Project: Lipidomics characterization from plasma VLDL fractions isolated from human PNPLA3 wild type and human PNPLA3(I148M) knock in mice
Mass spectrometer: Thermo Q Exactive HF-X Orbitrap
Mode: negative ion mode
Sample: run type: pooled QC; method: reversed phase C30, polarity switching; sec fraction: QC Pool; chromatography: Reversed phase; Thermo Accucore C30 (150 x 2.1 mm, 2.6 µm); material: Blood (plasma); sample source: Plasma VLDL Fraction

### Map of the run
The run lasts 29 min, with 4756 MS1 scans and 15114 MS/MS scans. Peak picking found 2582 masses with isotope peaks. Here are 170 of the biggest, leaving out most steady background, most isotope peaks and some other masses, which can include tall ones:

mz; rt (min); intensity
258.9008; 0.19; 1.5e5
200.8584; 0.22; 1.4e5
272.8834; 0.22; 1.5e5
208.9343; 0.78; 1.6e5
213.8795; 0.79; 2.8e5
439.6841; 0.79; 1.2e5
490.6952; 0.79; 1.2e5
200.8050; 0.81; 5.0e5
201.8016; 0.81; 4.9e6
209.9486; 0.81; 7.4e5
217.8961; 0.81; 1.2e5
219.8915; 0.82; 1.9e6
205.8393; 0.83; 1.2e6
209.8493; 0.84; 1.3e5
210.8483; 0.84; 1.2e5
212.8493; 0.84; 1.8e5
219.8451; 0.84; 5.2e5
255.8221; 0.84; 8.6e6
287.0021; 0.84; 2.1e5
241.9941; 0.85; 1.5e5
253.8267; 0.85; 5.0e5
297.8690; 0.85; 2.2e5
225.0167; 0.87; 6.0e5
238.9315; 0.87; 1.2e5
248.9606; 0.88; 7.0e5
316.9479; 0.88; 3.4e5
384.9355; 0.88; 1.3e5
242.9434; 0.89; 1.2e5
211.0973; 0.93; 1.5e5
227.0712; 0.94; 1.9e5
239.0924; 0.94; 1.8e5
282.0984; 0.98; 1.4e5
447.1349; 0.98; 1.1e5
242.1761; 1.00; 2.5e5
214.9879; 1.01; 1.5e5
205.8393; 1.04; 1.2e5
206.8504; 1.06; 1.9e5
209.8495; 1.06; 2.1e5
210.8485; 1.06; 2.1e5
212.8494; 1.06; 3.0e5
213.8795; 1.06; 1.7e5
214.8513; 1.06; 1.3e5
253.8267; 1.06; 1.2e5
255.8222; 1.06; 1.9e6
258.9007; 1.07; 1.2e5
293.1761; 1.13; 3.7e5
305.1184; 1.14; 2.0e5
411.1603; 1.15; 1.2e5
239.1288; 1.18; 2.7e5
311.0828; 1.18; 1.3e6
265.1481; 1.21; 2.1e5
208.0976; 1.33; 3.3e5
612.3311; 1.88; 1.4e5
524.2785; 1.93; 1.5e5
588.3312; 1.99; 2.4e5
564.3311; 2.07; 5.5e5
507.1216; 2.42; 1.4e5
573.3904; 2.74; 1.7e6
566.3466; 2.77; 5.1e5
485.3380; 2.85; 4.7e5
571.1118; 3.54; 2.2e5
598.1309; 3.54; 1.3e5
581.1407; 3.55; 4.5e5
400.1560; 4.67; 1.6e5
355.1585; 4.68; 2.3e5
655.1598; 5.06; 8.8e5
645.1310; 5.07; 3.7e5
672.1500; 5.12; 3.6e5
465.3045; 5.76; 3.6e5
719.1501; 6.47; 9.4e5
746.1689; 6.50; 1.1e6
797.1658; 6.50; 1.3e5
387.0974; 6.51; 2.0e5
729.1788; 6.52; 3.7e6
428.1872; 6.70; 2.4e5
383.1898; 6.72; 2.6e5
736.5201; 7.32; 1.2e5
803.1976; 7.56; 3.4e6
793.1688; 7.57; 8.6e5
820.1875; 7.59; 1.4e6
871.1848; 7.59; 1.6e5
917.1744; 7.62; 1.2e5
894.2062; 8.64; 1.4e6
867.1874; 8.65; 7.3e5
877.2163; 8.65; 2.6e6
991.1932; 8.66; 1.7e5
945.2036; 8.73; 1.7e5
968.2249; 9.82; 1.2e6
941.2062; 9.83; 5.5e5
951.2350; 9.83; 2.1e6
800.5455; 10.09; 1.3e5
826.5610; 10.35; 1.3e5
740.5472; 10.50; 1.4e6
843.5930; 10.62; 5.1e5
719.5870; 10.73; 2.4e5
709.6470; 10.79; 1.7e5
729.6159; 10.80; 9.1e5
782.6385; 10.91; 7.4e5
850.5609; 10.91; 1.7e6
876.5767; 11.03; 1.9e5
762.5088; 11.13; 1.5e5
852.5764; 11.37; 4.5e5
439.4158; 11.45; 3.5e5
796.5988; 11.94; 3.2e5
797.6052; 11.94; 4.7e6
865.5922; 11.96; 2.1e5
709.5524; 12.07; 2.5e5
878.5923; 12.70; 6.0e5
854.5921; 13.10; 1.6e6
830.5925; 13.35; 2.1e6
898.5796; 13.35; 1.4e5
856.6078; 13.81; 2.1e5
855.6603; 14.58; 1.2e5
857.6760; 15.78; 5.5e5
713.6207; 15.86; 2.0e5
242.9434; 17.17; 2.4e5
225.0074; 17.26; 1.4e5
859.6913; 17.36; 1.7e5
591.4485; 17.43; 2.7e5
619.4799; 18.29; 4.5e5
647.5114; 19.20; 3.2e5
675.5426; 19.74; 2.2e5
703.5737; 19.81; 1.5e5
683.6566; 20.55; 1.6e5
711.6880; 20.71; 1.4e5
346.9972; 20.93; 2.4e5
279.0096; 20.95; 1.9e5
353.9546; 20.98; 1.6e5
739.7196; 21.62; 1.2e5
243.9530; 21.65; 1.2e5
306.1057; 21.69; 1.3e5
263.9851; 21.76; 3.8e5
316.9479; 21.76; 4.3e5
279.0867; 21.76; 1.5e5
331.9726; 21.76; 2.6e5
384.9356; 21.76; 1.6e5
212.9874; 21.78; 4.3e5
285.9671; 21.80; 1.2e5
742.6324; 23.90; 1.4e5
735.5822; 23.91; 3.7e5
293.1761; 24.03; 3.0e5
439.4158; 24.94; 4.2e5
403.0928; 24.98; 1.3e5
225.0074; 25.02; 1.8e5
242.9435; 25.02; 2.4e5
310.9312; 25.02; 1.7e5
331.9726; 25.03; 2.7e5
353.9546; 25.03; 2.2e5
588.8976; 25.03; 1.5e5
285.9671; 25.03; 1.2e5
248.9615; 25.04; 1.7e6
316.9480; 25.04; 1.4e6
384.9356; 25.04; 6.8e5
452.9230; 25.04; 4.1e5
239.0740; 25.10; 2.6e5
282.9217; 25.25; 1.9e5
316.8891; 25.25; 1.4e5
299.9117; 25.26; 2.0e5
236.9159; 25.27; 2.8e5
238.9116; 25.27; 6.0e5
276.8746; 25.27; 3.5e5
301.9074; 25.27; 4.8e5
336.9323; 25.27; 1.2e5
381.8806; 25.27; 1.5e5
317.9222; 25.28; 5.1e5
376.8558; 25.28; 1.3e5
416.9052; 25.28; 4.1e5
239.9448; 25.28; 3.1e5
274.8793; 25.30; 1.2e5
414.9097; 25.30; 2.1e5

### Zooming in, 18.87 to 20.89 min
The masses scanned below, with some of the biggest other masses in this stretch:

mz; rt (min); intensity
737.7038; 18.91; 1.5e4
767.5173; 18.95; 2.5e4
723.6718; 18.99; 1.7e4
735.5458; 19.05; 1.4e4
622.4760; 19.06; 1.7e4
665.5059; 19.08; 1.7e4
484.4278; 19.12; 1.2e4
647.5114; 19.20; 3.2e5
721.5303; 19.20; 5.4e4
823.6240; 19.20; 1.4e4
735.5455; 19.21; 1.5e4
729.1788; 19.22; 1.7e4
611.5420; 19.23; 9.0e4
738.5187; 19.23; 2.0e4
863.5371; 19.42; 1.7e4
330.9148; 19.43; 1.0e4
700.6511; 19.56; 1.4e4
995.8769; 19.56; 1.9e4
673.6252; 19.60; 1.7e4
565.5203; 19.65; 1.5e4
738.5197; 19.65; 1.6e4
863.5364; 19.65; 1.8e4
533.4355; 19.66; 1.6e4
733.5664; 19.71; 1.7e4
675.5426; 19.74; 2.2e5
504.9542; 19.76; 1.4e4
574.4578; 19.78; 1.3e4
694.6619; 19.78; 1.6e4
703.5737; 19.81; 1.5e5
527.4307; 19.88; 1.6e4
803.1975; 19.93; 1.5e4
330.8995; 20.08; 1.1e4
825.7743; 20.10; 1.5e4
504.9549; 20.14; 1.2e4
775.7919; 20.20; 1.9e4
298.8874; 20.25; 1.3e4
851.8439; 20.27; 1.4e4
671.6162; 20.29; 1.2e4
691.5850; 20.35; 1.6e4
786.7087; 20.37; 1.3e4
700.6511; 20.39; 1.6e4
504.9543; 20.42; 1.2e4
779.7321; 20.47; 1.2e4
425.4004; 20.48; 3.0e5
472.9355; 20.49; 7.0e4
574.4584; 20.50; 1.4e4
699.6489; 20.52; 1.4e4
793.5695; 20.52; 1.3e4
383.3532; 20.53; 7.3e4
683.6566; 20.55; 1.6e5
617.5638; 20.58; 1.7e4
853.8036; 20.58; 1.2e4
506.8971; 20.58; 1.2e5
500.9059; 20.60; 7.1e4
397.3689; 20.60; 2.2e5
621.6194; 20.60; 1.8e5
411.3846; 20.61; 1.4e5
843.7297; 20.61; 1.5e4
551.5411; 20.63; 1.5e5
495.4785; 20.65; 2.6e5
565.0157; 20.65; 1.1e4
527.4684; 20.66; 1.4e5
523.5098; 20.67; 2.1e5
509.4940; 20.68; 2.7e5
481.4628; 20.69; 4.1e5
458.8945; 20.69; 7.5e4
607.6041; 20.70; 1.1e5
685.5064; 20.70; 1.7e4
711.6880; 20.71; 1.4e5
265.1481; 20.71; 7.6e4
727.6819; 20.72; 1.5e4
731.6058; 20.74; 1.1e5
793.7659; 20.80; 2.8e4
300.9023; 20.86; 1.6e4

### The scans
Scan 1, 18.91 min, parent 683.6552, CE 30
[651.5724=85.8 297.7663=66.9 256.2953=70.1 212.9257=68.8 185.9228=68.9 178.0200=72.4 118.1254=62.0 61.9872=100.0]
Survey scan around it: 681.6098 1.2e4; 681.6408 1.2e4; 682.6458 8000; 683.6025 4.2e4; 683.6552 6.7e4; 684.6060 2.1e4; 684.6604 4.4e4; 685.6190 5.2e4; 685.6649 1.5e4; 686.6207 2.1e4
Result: Likely inorganic or metal-containing ion. Estimated probability 0.65.

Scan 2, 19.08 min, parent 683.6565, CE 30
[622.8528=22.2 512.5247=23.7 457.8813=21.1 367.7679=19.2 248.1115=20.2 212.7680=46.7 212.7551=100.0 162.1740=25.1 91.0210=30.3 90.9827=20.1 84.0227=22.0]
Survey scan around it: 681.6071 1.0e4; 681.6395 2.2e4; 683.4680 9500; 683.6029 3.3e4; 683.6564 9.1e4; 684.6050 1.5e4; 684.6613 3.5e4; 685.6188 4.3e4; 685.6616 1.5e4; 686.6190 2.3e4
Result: Likely inorganic or metal-containing ion. Estimated probability 0.65.

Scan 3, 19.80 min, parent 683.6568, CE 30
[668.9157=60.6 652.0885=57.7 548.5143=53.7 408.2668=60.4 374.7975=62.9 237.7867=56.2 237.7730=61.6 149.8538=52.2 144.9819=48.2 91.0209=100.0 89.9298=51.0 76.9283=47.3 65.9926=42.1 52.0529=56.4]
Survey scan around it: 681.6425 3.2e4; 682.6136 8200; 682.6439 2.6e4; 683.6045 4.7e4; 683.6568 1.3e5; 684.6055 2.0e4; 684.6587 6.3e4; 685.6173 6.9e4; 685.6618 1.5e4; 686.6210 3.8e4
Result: Likely inorganic or metal-containing ion. Estimated probability 0.65.

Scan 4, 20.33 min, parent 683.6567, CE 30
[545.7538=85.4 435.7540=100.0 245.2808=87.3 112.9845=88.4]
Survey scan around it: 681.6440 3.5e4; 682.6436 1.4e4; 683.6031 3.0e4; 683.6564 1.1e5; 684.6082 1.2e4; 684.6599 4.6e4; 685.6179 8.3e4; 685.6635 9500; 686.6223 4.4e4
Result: Likely inorganic or metal-containing ion. Estimated probability 0.65.

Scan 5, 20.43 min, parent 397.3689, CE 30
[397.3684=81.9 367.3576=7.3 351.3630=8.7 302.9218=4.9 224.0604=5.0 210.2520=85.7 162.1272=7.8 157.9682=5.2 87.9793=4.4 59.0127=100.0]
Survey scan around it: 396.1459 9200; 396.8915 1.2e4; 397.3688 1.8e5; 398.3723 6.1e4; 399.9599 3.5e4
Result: Ion formula C25H49O3-; adduct and structure open.

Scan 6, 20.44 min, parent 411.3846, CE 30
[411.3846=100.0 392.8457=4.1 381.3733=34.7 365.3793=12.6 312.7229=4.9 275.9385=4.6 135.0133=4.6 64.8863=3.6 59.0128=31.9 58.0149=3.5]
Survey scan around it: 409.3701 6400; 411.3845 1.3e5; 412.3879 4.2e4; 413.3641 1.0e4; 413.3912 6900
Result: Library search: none. No confident formula. Precursor loses CH2O to 381.3733, CH2O2 to 365.3793.

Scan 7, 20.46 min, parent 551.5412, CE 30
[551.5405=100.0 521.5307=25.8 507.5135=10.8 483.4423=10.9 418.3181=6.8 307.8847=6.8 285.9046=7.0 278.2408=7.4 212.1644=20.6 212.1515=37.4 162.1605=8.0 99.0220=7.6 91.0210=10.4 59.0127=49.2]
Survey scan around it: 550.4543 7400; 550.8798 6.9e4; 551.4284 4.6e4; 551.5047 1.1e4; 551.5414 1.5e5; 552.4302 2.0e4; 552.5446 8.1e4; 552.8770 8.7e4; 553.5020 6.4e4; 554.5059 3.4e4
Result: Best ion formula, uncertain: C36H71O3-.

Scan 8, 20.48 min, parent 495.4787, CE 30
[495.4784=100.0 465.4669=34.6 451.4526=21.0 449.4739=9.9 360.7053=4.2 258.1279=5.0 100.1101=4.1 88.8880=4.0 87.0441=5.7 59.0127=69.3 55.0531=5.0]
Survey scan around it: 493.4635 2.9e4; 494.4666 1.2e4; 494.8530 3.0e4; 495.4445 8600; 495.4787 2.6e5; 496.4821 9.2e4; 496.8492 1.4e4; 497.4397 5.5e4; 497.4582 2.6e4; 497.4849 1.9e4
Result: Ion formula C32H63O3-; adduct and structure open.

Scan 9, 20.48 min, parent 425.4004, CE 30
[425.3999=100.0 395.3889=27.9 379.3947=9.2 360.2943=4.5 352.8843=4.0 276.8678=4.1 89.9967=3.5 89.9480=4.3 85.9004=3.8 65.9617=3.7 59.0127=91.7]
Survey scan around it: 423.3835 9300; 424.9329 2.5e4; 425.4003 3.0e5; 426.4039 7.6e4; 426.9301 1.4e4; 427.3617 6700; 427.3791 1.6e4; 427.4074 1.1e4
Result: Ion formula C27H53O3-; adduct and structure open.

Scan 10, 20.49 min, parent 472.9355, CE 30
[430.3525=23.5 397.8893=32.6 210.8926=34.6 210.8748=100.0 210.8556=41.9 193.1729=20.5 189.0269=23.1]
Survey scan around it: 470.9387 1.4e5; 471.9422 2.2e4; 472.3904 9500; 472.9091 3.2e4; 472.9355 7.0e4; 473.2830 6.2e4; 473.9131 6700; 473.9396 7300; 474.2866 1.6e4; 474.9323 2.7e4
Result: Likely inorganic or metal-containing ion. Estimated probability 0.65. The spectrum may be mixed.

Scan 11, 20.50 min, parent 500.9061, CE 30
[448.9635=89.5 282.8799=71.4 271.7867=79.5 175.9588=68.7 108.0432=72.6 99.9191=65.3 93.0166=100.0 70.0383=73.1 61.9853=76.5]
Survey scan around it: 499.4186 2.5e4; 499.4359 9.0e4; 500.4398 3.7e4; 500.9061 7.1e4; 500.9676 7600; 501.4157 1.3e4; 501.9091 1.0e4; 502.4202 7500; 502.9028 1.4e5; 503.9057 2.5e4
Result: Likely inorganic or metal-containing ion. Estimated probability 0.65.

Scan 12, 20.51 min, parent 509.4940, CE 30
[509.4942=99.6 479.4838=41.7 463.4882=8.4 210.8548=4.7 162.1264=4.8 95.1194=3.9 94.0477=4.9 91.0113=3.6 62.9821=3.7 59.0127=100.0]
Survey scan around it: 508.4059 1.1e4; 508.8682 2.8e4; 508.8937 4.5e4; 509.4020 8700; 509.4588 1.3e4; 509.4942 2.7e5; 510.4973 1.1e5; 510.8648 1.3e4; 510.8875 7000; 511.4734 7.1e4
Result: Best ion formula, uncertain: C33H65O3-.

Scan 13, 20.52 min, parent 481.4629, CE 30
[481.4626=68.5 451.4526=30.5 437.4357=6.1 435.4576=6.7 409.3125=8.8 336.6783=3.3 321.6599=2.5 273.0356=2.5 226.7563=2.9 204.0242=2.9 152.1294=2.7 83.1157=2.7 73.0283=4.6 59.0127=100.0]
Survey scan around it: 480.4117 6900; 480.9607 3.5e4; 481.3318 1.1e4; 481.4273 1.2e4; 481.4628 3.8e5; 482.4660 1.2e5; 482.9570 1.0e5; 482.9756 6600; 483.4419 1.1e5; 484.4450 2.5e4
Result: Ion formula C31H61O3-; adduct and structure open.

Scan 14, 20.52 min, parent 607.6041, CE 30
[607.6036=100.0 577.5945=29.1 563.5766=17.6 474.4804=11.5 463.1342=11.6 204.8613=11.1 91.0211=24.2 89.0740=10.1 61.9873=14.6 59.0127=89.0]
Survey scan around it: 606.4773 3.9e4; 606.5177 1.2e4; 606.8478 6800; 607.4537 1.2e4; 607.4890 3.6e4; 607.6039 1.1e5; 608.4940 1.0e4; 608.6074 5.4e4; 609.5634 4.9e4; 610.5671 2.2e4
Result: Best ion formula, uncertain: C40H79O3-.

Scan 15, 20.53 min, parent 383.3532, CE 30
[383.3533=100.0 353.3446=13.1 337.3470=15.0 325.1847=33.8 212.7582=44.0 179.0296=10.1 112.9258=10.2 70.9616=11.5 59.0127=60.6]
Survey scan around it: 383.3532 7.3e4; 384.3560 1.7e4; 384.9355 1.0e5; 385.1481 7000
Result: Ion formula C24H47O3-; adduct and structure open.

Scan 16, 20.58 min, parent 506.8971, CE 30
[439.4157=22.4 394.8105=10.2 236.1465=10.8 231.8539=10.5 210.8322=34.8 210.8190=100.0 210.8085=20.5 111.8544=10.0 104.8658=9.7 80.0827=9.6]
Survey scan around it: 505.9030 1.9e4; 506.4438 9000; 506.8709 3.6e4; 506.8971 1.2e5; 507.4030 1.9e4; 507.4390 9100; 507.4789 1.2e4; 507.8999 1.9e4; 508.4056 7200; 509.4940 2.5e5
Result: Likely inorganic or metal-containing ion. Estimated probability 0.65.

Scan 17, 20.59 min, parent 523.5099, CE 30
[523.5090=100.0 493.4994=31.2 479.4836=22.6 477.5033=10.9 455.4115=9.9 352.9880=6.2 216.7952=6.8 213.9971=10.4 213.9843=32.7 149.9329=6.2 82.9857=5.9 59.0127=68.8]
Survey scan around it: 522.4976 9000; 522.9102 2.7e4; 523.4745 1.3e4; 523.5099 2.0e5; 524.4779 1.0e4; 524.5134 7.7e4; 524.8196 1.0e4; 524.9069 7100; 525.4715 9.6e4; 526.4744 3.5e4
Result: Ion formula C34H67O3-; adduct and structure open.

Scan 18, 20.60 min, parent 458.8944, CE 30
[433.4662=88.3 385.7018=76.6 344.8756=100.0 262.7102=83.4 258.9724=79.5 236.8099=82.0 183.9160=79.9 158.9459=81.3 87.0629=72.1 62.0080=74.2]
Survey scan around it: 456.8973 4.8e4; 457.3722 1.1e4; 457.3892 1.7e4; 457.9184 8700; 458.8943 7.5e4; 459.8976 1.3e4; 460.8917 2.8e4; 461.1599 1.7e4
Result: Likely inorganic or metal-containing ion. Estimated probability 0.65.

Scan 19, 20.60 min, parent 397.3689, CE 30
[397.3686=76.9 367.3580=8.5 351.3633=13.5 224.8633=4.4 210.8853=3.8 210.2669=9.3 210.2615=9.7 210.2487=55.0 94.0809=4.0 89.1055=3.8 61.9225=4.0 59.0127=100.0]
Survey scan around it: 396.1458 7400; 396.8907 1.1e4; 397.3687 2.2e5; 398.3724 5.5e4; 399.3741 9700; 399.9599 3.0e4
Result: Ion formula C25H49O3-; adduct and structure open.

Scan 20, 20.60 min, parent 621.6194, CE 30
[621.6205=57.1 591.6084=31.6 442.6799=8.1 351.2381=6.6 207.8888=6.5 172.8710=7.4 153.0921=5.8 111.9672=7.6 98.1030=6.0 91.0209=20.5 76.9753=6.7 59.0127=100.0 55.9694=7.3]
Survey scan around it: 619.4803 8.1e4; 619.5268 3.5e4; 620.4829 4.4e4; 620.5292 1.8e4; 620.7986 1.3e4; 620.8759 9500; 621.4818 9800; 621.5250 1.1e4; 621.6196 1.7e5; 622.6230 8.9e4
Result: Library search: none. No confident formula. Precursor loses CH2O to 591.6084.

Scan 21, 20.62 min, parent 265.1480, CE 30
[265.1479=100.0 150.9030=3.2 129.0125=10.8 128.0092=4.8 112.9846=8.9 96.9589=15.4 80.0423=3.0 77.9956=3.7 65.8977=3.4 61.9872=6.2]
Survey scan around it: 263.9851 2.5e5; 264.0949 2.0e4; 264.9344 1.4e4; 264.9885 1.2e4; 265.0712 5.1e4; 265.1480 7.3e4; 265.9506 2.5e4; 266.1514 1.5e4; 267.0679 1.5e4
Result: Ion formula C12H25O4S-; adduct and structure open. The spectrum may be mixed.

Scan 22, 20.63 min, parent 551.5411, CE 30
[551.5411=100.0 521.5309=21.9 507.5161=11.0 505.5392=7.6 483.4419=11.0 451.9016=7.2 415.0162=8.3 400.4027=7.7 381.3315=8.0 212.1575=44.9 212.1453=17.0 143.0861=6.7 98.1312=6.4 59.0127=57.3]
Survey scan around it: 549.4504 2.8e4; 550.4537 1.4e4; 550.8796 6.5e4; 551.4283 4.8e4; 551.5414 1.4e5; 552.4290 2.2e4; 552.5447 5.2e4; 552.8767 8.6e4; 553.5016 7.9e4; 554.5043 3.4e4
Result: Best ion formula, uncertain: C36H71O3-.

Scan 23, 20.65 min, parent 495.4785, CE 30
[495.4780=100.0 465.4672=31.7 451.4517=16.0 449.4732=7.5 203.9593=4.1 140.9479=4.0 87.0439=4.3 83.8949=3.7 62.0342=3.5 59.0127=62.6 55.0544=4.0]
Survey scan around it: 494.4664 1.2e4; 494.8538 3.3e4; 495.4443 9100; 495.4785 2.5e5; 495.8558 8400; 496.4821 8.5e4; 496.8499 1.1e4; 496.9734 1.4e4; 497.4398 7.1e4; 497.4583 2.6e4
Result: Ion formula C32H63O3-; adduct and structure open.

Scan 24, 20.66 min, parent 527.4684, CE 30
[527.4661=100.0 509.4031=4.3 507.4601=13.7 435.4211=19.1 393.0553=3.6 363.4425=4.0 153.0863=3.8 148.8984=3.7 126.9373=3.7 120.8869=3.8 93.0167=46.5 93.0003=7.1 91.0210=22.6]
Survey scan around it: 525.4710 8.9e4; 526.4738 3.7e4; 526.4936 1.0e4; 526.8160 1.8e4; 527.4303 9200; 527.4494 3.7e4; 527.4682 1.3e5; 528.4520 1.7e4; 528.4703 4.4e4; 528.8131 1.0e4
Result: Ion formula C32H63O5-; adduct and structure open. Another ion of the same compound would help confirm this.

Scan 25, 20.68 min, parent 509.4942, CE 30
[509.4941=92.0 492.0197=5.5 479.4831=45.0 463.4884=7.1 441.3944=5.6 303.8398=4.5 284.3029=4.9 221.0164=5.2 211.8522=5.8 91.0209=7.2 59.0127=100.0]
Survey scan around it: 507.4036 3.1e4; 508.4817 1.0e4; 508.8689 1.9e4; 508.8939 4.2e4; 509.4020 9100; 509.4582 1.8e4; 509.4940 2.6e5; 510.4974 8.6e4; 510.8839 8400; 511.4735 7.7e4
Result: Best ion formula, uncertain: C33H65O3-.

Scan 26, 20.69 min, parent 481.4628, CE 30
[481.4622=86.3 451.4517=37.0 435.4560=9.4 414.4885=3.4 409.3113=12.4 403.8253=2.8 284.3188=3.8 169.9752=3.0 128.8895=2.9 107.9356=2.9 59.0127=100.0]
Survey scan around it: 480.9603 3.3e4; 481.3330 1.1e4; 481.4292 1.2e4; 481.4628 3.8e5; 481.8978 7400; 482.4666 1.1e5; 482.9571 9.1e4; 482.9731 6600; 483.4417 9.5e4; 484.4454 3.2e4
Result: Ion formula C31H61O3-; adduct and structure open.

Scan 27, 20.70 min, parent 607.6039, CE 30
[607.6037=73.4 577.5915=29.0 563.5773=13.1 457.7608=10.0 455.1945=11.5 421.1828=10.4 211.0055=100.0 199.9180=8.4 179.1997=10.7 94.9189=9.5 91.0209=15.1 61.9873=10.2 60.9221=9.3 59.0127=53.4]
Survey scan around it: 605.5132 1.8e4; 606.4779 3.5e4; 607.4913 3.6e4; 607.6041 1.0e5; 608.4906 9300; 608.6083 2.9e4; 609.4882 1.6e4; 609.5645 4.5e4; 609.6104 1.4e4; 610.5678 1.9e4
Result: Best ion formula, uncertain: C40H79O3-. This scan alone may not settle the call.

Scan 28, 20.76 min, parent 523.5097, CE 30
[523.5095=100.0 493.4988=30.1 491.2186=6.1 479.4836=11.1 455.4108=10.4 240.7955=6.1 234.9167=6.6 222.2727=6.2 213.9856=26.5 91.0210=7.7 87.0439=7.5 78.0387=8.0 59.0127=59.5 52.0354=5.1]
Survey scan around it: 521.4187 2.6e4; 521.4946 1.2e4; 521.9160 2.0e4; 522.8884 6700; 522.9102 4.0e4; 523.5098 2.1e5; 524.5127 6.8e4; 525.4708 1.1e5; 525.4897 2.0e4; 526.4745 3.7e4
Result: Best ion formula, uncertain: C34H67O3-. This spectrum alone may not be enough to confirm it. Estimated probability 0.54.
Annotated peaks: 59.0127 = C2H3O2- | 479.4836 = C32H63O2- (C2H4O lost) | 493.4988 = C33H65O2- (CH2O lost) | 523.5095 = C34H67O3- (precursor)

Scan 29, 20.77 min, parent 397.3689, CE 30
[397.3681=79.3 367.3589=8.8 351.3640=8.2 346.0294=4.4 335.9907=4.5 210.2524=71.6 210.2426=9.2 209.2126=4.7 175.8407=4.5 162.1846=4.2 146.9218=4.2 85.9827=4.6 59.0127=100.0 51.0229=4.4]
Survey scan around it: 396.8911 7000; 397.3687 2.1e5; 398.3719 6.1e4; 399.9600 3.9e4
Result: Ion formula C25H49O3-; adduct and structure open.

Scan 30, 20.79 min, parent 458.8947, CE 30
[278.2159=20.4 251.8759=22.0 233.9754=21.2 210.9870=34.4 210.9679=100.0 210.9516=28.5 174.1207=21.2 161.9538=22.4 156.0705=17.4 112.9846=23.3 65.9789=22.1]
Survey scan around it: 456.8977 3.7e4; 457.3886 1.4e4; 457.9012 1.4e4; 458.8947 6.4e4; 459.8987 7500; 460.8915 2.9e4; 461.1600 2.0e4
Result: Likely inorganic or metal-containing ion. Estimated probability 0.65.

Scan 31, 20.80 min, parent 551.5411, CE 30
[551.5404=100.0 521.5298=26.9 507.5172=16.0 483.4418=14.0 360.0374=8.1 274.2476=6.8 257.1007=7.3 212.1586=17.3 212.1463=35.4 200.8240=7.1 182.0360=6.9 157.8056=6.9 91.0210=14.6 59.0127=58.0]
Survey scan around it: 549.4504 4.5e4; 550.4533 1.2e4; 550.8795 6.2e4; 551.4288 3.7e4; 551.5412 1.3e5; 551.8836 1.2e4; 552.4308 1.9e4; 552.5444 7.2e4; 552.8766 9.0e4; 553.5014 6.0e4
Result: Best ion formula, uncertain: C36H71O3-.

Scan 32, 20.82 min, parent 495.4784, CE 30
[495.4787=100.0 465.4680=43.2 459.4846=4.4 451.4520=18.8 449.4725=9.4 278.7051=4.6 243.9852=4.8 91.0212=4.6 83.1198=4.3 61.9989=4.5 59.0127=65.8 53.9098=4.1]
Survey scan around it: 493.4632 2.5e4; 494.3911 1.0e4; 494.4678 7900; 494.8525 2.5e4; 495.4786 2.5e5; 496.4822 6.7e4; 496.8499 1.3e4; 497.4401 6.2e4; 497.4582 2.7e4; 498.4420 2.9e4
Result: Ion formula C32H63O3-; adduct and structure open. Estimated probability 0.99.
Annotated peaks: 449.4725 = C31H61O- (CH2O2 lost) | 451.4520 = C30H59O2- (C2H4O lost) | 465.4680 = C31H61O2- (CH2O lost) | 495.4787 = C32H63O3- (precursor)

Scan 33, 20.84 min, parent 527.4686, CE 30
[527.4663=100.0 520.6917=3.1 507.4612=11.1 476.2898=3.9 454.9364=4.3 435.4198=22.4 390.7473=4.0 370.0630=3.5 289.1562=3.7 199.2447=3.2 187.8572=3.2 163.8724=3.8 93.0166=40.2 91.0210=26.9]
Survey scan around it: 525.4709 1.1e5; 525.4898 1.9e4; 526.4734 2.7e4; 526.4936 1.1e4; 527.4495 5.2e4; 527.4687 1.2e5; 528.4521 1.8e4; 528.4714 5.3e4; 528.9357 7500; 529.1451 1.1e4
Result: Best ion formula, uncertain: C32H63O5-. Another ion of the same compound would help confirm this.

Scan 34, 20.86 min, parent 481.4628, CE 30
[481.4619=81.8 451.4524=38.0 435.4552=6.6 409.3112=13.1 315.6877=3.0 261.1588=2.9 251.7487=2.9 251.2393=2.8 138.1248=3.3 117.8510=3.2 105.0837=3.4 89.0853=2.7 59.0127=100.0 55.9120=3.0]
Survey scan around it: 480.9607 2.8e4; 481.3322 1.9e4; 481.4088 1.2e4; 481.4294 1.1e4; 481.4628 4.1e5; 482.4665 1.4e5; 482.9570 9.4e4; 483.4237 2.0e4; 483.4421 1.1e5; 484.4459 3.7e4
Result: Ion formula C31H61O3-; adduct and structure open.

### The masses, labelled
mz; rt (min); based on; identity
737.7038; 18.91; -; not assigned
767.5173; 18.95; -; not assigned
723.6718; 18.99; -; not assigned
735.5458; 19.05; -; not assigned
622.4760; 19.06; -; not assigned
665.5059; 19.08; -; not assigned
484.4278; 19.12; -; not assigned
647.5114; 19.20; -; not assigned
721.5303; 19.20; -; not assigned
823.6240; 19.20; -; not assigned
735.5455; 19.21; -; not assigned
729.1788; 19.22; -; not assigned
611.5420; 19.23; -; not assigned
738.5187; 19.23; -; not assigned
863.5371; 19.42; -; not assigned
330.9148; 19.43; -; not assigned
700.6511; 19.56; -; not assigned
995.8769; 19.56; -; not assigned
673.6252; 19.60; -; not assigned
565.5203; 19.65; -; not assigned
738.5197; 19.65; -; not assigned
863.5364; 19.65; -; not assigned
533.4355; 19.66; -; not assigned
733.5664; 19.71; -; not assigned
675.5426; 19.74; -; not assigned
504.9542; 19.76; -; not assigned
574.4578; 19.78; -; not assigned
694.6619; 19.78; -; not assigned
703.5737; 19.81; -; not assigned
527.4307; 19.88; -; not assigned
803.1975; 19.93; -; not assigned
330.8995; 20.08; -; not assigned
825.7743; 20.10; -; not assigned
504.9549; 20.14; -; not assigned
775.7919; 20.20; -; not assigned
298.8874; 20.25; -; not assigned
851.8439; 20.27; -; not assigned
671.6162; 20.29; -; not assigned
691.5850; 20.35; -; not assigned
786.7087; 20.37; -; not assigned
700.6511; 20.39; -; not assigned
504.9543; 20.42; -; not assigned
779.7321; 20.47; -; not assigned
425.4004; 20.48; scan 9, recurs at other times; probably C27H53O3- (perhaps background, or a peak's tail)
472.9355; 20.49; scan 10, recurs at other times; probably an inorganic or metal-containing ion (perhaps background, or a peak's tail)
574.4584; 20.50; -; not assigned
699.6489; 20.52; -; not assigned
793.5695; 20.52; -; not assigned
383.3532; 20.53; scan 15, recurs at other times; probably C24H47O3- (perhaps background, or a peak's tail)
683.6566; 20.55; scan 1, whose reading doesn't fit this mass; not assigned
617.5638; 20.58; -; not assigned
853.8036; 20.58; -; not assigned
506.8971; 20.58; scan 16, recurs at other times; probably an inorganic or metal-containing ion (perhaps background, or a peak's tail)
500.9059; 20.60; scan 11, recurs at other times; probably an inorganic or metal-containing ion (perhaps background, or a peak's tail)
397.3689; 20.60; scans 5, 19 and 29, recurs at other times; probably C25H49O3- (perhaps background, or a peak's tail)
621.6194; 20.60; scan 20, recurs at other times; not assigned (perhaps background, or a peak's tail)
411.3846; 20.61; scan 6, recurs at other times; not assigned (perhaps background, or a peak's tail)
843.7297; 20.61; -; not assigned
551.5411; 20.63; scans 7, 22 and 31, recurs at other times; tentatively C36H71O3- (perhaps background, or a peak's tail)
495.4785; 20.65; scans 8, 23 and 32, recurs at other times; probably C32H63O3- (perhaps background, or a peak's tail)
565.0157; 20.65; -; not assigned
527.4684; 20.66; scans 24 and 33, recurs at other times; probably C32H63O5- (perhaps background, or a peak's tail)
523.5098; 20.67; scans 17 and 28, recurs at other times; probably C34H67O3- (perhaps background, or a peak's tail)
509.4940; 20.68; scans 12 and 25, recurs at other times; tentatively C33H65O3- (perhaps background, or a peak's tail)
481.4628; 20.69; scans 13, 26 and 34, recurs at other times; probably C31H61O3- (perhaps background, or a peak's tail)
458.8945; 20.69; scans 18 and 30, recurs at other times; probably an inorganic or metal-containing ion (perhaps background, or a peak's tail)
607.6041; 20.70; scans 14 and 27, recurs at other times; tentatively C40H79O3- (perhaps background, or a peak's tail)
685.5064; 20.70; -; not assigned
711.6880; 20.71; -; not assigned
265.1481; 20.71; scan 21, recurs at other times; probably C12H25O4S- (the spectrum may be mixed) (perhaps background, or a peak's tail)
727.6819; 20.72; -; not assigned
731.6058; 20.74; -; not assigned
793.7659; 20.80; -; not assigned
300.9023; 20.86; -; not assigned